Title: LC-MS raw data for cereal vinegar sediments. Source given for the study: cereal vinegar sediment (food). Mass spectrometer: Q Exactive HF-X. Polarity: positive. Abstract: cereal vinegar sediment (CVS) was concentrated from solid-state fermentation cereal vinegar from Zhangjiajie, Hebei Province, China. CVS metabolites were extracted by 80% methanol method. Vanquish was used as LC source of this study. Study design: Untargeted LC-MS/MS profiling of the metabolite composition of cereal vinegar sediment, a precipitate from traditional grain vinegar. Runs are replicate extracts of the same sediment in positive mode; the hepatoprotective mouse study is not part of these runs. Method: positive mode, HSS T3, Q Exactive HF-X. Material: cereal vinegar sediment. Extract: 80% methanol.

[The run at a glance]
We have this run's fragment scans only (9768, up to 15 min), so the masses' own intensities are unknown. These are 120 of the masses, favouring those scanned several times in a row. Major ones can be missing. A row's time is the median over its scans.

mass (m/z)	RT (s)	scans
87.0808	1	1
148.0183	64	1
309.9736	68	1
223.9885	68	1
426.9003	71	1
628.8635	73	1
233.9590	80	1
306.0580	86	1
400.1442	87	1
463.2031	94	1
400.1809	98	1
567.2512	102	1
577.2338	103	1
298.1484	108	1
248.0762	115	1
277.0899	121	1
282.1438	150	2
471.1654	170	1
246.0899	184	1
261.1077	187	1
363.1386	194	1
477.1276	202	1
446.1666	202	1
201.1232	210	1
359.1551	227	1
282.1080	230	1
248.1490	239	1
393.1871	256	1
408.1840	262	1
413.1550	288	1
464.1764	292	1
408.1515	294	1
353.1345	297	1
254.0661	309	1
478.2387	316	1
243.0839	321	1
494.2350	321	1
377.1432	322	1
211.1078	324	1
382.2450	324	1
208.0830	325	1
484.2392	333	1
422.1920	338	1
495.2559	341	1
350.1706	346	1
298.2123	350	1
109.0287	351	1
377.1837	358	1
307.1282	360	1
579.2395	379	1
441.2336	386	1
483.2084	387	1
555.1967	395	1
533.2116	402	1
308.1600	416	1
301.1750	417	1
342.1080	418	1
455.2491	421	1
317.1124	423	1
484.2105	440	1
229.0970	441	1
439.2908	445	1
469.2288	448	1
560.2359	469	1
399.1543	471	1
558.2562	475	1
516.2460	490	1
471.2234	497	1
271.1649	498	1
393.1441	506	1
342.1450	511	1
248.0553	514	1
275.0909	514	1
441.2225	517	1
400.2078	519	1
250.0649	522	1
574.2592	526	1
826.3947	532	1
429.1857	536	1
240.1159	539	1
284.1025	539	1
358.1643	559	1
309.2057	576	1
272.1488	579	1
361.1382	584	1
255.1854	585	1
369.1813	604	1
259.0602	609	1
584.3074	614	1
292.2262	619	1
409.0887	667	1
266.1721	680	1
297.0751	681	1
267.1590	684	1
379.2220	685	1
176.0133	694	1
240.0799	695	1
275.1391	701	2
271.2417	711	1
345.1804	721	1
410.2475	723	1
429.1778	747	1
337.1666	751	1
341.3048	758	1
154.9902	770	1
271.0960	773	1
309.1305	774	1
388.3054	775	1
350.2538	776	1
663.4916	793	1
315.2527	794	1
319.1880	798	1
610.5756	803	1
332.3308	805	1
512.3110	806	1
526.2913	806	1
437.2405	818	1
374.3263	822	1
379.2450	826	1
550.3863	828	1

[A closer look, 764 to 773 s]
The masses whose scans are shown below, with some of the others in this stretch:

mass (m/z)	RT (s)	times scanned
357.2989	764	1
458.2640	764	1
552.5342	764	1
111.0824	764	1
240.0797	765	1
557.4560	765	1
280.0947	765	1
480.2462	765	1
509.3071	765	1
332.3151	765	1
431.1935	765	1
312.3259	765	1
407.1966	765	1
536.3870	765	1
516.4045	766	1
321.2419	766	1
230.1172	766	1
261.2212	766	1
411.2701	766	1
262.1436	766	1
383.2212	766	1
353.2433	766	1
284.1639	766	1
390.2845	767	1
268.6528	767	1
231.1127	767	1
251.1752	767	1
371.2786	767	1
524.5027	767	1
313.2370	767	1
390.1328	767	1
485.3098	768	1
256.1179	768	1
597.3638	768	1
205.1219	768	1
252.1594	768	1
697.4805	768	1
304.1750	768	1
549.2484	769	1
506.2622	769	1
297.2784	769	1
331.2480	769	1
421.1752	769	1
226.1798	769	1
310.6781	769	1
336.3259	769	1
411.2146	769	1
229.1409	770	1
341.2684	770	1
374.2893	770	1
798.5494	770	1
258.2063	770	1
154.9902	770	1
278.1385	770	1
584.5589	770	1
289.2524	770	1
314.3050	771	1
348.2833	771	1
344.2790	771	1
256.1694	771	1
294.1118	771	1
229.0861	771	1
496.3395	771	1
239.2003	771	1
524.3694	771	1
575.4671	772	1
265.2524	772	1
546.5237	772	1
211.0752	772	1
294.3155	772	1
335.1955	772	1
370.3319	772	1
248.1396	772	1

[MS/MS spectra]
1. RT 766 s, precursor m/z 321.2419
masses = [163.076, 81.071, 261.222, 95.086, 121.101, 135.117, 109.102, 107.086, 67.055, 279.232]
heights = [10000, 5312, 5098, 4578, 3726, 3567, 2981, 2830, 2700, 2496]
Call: Ion formula C20H33O3+; adduct and structure open.
Peaks:
67.055 C5H7+
81.071 C6H9+
95.086 C7H11+
107.086 C8H11+
109.102 C8H13+
121.101 C9H13+
135.117 C10H15+
163.076 C10H11O2+
261.222 C18H29O+ (loss of C2H4O2)
279.232 C18H31O2+ (loss of C2H2O)

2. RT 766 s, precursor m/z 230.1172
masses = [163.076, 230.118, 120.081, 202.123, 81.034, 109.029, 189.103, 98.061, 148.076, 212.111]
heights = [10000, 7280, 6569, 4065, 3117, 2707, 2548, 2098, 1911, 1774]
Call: Ion formula C14H16NO2+; adduct and structure open.
Peaks:
81.034 C5H5O+
98.061 C5H8NO+
109.029 C6H5O2+
120.081 C8H10N+
148.076 C9H10NO+ (loss of C5H6O)
163.076 C10H11O2+ (loss of C4H5N)
202.123 C13H16NO+ (loss of CO)
230.118 C14H16NO2+ precursor

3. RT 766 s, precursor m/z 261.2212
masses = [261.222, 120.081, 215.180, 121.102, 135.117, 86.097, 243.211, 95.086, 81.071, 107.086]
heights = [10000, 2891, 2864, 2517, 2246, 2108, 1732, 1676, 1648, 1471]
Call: Precursor loses H2O to 243.211, C2H6O to 215.180. By mass alone: 135.117 C10H15+, 121.102 C9H13+, 107.086 C8H11+, 95.086 C7H11+, 81.071 C6H9+.

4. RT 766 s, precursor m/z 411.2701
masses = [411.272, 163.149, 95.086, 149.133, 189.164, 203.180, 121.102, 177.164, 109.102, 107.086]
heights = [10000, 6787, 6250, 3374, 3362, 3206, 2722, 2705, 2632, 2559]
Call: By mass alone: 163.149 C12H19+, 149.133 C11H17+, 121.102 C9H13+, 109.102 C8H13+, 107.086 C8H11+, 95.086 C7H11+. Candidate ion formulas, none certain: C18H39N2O8+, score 0.17. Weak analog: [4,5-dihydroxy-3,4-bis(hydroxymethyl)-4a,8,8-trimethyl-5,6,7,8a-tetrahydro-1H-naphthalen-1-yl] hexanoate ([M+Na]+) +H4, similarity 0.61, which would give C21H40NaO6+.

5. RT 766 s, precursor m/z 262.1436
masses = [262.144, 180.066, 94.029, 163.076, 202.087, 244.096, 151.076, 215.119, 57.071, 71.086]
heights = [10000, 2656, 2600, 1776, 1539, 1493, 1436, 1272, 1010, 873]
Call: Ion formula C15H20NO3+; adduct and structure open.
Peaks:
57.071 C4H9+
71.086 C5H11+
94.029 C5H4NO+
151.076 C9H11O2+
163.076 C10H11O2+ (loss of C5H9NO)
180.066 C9H10NO3+ (loss of C6H10)
202.087 C12H12NO2+ (loss of C3H8O)
262.144 C15H20NO3+ precursor

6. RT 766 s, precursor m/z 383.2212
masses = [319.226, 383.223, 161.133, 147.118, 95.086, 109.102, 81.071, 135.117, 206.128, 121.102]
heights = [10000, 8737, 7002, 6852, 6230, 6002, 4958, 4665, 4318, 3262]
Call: By mass alone: 161.133 C12H17+, 147.118 C11H15+, 135.117 C10H15+, 121.102 C9H13+, 109.102 C8H13+, 95.086 C7H11+, 81.071 C6H9+.

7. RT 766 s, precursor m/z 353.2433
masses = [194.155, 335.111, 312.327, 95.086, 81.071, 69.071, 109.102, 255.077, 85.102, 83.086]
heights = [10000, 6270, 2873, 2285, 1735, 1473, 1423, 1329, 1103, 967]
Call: By mass alone: 109.102 C8H13+, 95.086 C7H11+, 85.102 C6H13+, 83.086 C6H11+, 81.071 C6H9+, 69.071 C5H9+.

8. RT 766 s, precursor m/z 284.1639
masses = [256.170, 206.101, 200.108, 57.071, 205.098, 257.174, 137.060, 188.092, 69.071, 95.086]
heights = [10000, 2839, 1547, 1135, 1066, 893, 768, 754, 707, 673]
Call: Ion formula probably C18H22NO2+.
Peaks:
57.071 C4H9+
69.071 C5H9+
95.086 C7H11+
137.060 C8H9O2+
200.108 C13H14NO+ (loss of C5H8O)
256.170 C17H22NO+ (loss of CO)

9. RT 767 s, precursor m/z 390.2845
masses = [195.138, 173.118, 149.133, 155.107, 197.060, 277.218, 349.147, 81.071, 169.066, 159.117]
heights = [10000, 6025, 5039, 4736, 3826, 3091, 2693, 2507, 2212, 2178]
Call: Ion C20H40NO6+, likely [M+NH4]+ of C20H36O6; structure open.
Peaks:
81.071 C6H9+
149.133 C11H17+
155.107 C9H15O2+
159.117 C12H15+
169.066 C12H9O+
173.118 C9H17O3+
195.138 C12H19O2+
277.218 C18H29O2+

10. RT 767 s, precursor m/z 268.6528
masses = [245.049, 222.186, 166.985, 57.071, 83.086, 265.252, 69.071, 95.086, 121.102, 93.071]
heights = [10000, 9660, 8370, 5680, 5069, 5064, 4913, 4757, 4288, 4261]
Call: Unknown.

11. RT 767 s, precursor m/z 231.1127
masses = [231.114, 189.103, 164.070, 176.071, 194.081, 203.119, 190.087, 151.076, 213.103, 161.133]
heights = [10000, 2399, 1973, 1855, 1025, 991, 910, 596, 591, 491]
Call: Ion formula C13H15N2O2+; adduct and structure open.
Peaks:
151.076 C9H11O2+ (loss of C4H4N2)
176.071 C10H10NO2+ (loss of C3H5N)
189.103 C11H13N2O+ (loss of C2H2O)
190.087 C11H12NO2+ (loss of C2H3N)
203.119 C12H15N2O+ (loss of CO)
213.103 C13H13N2O+ (loss of H2O)
231.114 C13H15N2O2+ precursor

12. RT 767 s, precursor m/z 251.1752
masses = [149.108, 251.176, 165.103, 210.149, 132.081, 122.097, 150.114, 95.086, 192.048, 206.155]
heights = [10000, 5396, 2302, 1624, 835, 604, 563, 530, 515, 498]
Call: Ion formula C14H23N2O2+; adduct and structure open.
Peaks:
95.086 C7H11+
122.097 C8H12N+
132.081 C9H10N+
149.108 C9H13N2+
165.103 C9H13N2O+ (loss of C5H10O)
206.155 C13H20NO+ (loss of CH3NO)
210.149 C12H20NO2+ (loss of C2H3N)
251.176 C14H23N2O2+ precursor

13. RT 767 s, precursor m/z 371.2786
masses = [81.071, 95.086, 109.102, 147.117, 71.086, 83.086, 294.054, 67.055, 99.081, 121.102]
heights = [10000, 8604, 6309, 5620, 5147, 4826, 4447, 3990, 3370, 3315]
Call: Ion formula C21H39O5+; adduct and structure open.
Peaks:
67.055 C5H7+
71.086 C5H11+
81.071 C6H9+
83.086 C6H11+
95.086 C7H11+
99.081 C6H11O+
109.102 C8H13+
121.102 C9H13+
147.117 C11H15+

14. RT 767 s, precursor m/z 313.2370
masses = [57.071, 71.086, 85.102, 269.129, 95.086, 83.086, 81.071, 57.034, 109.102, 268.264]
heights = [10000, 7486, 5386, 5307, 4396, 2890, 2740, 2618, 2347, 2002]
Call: Ion formula C18H33O4+; adduct and structure open.
Peaks:
57.034 C3H5O+
57.071 C4H9+
71.086 C5H11+
81.071 C6H9+
83.086 C6H11+
85.102 C6H13+
95.086 C7H11+
109.102 C8H13+

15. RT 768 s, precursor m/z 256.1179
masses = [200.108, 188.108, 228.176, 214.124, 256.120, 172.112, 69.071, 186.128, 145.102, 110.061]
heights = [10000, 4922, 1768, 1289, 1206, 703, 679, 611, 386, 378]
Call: Ion formula probably C12H18NO5+. This ion alone may not settle the call.

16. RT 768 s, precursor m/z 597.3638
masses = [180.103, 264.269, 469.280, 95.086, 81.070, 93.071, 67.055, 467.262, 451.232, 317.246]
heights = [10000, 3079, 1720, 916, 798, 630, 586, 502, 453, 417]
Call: [M+H]+ of C33H48N4O6, probably Stercobilinogen, CCC1C(=O)NC(Cc2[nH]c(Cc3[nH]c(CC4NC(=O)C(C)C4CC)c(C)c3CCC(=O)O)c(CCC(=O)O)c2C)C1C.
Peaks:
67.055 C5H7+
81.070 C6H9+
93.071 C7H9+
95.086 C7H11+
180.103 C10H14NO2+
264.269 C18H34N+
Ranked candidates for C33H48N4O6 [M+H]+:
Stercobilinogen, CCC1C(=O)NC(Cc2[nH]c(Cc3[nH]c(CC4NC(=O)C(C)C4CC)c(C)c3CCC(=O)O)c(CCC(=O)O)c2C)C1C, p=72%
not listed, p=28%

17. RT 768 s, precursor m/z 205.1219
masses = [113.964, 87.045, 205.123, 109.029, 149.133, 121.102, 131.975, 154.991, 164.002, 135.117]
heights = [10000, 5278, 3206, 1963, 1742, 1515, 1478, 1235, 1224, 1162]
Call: Ion formula probably C13H17O2+.

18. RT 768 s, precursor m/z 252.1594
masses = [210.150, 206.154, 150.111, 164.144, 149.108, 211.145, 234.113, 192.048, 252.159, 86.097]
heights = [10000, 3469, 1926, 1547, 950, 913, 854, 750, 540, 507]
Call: Ion C14H22NO3+, likely [M+H]+ of C14H21NO3; structure open. Likely class: Carboxylic acids and derivatives.
Peaks:
86.097 C5H12N+
164.144 C11H18N+ (loss of C3H4O3)
206.154 C13H20NO+ (loss of CH2O2)
210.150 C12H20NO2+ (loss of C2H2O)
252.159 C14H22NO3+ precursor

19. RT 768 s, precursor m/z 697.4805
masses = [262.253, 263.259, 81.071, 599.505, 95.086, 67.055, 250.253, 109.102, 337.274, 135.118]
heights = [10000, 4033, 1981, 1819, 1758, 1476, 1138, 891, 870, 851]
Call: Precursor loses H3PO4 to 599.505. By mass alone: 135.118 C10H15+, 109.102 C8H13+, 95.086 C7H11+, 81.071 C6H9+, 67.055 C5H7+.

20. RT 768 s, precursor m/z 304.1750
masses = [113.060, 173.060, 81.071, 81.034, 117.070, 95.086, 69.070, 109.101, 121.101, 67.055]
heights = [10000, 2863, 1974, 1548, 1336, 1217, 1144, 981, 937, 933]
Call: Ion formula probably C14H26NO6+.
Peaks:
67.055 C5H7+
69.070 C5H9+
81.034 C5H5O+
81.071 C6H9+
95.086 C7H11+
109.101 C8H13+
113.060 C6H9O2+
117.070 C9H9+
121.101 C9H13+
173.060 C11H9O2+

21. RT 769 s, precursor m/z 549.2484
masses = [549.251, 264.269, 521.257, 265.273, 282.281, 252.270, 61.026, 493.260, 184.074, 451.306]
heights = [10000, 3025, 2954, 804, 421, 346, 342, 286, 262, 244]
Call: Precursor loses CO to 521.257.

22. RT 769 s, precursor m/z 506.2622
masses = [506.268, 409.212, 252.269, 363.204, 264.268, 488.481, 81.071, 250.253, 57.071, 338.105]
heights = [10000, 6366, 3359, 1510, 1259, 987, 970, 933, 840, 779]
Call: By mass alone: 81.071 C6H9+.

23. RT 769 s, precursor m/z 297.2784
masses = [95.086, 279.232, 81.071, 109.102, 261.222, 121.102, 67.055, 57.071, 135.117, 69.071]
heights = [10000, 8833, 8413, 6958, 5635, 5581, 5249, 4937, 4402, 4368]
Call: Ion C19H37O2+, likely [M+H]+ of C19H36O2; structure open.
Peaks:
57.071 C4H9+
67.055 C5H7+
69.071 C5H9+
81.071 C6H9+
95.086 C7H11+
109.102 C8H13+
121.102 C9H13+
135.117 C10H15+

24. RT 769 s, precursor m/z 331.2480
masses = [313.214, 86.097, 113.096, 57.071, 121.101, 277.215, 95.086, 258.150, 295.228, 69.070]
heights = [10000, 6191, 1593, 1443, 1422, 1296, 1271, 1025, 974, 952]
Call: By mass alone: 121.101 C9H13+, 113.096 C7H13O+, 95.086 C7H11+, 86.097 C5H12N+, 69.070 C5H9+, 57.071 C4H9+. Commonly read as 86.097 (leucine or isoleucine immonium), though other structures fit.

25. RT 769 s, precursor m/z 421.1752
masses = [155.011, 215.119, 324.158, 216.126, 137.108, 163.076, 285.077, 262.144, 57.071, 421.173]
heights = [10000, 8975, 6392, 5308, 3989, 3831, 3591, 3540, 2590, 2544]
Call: By mass alone: 137.108 C8H13N2+.

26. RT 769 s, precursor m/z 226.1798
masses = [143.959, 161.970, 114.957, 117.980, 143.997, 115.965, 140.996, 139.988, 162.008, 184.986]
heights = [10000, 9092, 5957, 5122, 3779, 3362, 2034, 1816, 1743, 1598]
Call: Ion formula probably C13H24NO2+. Some main peaks are unassigned, so the spectrum may be mixed.

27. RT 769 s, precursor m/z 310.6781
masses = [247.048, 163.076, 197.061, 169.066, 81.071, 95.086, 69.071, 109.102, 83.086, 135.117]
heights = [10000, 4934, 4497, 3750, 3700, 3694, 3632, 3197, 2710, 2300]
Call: By mass alone: 109.102 C8H13+, 83.086 C6H11+, 69.071 C5H9+.

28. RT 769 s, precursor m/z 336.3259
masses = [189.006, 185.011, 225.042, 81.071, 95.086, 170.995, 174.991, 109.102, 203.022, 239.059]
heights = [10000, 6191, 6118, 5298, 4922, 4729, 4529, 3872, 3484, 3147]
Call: By mass alone: 109.102 C8H13+, 95.086 C7H11+, 81.071 C6H9+.

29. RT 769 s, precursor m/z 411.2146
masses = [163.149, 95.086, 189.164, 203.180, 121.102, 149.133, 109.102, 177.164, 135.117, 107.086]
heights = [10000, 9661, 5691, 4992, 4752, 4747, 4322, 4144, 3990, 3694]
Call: Comes out with scan 9, and the two masses fit one molecule, C20H36O6, as [M+NH4]+ there and [M+K]+ here. So this ion is probably C20H36KO6+.
Peaks:
95.086 C7H11+
107.086 C8H11+
109.102 C8H13+
121.102 C9H13+
135.117 C10H15+
149.133 C11H17+
163.149 C12H19+
177.164 C13H21+
189.164 C14H21+
203.180 C15H23+

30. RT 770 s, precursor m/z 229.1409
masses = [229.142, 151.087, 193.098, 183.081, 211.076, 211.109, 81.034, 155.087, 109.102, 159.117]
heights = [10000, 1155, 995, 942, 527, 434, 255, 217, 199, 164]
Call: Unknown.

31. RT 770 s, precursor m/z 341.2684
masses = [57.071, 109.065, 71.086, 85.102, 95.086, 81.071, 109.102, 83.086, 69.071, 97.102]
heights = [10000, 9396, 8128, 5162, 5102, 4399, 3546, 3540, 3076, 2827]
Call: Ion formula C20H37O4+; adduct and structure open.
Peaks:
57.071 C4H9+
69.071 C5H9+
71.086 C5H11+
81.071 C6H9+
83.086 C6H11+
85.102 C6H13+
95.086 C7H11+
97.102 C7H13+
109.065 C7H9O+
109.102 C8H13+

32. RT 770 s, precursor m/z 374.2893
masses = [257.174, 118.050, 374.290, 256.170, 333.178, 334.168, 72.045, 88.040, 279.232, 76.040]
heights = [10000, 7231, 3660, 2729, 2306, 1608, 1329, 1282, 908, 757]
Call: By mass alone: 118.050 C4H8NO3+, 88.040 C3H6NO2+, 76.040 C2H6NO2+, 72.045 C3H6NO+.

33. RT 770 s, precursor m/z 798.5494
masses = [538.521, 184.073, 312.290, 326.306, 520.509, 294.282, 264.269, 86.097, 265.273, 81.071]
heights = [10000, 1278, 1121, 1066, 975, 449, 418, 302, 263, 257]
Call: Ion C40H81NO12P+, likely [M+H]+ of C40H80NO12P; structure open. Likely class: Sphingolipids.
Peaks:
184.073 C5H15NO4P+
264.269 C18H34N+
312.290 C19H38NO2+
520.509 C34H66NO2+
538.521 C34H68NO3+

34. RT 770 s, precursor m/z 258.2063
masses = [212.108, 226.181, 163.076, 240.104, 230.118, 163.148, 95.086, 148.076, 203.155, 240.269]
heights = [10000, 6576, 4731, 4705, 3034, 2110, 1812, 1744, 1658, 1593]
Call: Ion formula probably C14H28NO3+. This ion alone may not settle the call.

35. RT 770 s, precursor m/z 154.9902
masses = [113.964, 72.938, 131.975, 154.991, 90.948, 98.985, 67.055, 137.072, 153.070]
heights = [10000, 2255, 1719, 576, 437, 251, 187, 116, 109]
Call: Likely inorganic or metal-containing ion.

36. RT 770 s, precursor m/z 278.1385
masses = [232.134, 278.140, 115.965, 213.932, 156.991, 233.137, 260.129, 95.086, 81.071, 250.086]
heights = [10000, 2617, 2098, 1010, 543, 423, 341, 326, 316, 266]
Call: Ion C15H20NO4+, likely [M+H]+ of C15H19NO4; structure open.
Peaks:
232.134 C14H18NO2+ (loss of CH2O2)
278.140 C15H20NO4+ precursor

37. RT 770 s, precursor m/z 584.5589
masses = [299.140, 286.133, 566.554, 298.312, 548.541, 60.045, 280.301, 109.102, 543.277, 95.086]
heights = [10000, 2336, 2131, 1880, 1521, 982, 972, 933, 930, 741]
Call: Ion formula C36H74NO4+; adduct and structure open.

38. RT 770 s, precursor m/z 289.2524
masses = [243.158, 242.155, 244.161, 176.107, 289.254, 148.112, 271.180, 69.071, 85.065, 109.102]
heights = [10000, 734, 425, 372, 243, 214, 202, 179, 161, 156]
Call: Ion formula probably C20H33O+. This spectrum alone may not be enough to confirm it. Some main peaks are unassigned, so the spectrum may be mixed.

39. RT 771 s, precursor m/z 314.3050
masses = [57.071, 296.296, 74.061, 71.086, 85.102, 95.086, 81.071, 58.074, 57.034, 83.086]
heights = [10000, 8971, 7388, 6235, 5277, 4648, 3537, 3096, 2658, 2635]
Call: Comes out with scan 23, and together they fit one molecule, C19H36O2, as [M+H]+ there and [M+NH4]+ here. So this ion is probably C19H40NO2+.
Peaks:
57.034 C3H5O+
57.071 C4H9+
71.086 C5H11+
74.061 C3H8NO+
81.071 C6H9+
83.086 C6H11+
85.102 C6H13+
95.086 C7H11+
296.296 C19H38NO+ (loss of H2O)

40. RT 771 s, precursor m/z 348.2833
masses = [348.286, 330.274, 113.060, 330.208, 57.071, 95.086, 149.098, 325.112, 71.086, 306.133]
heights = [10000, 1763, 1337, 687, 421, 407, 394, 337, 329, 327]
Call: Precursor loses H2O to 330.274. By mass alone: 113.060 C6H9O2+, 95.086 C7H11+, 71.086 C5H11+, 57.071 C4H9+.

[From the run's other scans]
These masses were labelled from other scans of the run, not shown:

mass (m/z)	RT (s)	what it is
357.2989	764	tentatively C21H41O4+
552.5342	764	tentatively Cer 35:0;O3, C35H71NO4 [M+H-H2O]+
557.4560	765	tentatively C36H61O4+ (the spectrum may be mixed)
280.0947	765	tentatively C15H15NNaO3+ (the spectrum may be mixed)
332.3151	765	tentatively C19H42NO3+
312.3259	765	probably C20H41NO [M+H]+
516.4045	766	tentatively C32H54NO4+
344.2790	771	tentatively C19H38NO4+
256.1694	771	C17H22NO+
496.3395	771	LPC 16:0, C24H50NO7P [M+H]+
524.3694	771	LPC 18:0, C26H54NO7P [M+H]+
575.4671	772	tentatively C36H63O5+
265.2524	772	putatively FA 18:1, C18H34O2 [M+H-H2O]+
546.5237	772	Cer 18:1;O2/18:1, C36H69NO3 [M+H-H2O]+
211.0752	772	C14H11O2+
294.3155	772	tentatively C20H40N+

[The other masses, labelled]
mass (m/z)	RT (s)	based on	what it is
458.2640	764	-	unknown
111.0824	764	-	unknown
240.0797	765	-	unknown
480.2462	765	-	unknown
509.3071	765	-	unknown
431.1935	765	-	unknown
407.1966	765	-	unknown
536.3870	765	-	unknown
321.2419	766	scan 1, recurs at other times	C20H33O3+ (perhaps background, or a peak's tail)
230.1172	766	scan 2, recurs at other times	C14H16NO2+ (perhaps background, or a peak's tail)
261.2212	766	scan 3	unknown
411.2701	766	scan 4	unknown
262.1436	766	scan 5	C15H20NO3+
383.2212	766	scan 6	unknown
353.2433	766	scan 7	unknown
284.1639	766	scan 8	tentatively C18H22NO2+
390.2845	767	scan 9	probably C20H36O6 [M+NH4]+
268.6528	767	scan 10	unknown
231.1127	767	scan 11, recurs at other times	C13H15N2O2+ (perhaps background, or a peak's tail)
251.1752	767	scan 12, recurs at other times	C14H23N2O2+ (perhaps background, or a peak's tail)
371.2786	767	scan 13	C21H39O5+
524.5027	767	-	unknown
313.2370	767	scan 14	C18H33O4+
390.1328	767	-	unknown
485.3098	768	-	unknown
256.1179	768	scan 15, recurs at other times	tentatively C12H18NO5+ (perhaps background, or a peak's tail)
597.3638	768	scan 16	likely Stercobilinogen, C33H48N4O6 [M+H]+
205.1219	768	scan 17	tentatively C13H17O2+
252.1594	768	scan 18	probably C14H21NO3 [M+H]+
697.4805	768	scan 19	unknown
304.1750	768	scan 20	tentatively C14H26NO6+
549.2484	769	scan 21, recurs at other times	unknown (perhaps background, or a peak's tail)
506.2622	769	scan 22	unknown
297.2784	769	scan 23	probably C19H36O2 [M+H]+
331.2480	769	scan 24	unknown
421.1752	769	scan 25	unknown
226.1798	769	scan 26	tentatively C13H24NO2+ (the spectrum may be mixed)
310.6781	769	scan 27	unknown
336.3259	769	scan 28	unknown
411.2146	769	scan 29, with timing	probably [M+K]+ of the molecule that gives 390.2845 (C20H36O6)
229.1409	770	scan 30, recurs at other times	unknown (perhaps background, or a peak's tail)
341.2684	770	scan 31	C20H37O4+
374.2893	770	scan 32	unknown
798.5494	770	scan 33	probably C40H80NO12P [M+H]+
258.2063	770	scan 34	tentatively C14H28NO3+
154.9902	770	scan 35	probably an inorganic or metal-containing ion
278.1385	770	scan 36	probably C15H19NO4 [M+H]+
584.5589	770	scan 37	probably C36H74NO4+
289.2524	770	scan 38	tentatively C20H33O+ (the spectrum may be mixed)
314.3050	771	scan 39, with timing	probably [M+NH4]+ of the molecule that gives 297.2784 (C19H36O2)
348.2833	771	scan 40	unknown
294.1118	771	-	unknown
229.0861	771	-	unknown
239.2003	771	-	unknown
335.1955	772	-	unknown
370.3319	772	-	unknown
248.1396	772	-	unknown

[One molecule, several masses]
- At 767 s, 2 masses probably come from one molecule, C20H36O6: 390.2845 [M+NH4]+ and 411.2146 [M+K]+.
- At 769 s, 2 masses probably come from one molecule, C19H36O2: 297.2784 [M+H]+ and 314.3050 [M+NH4]+.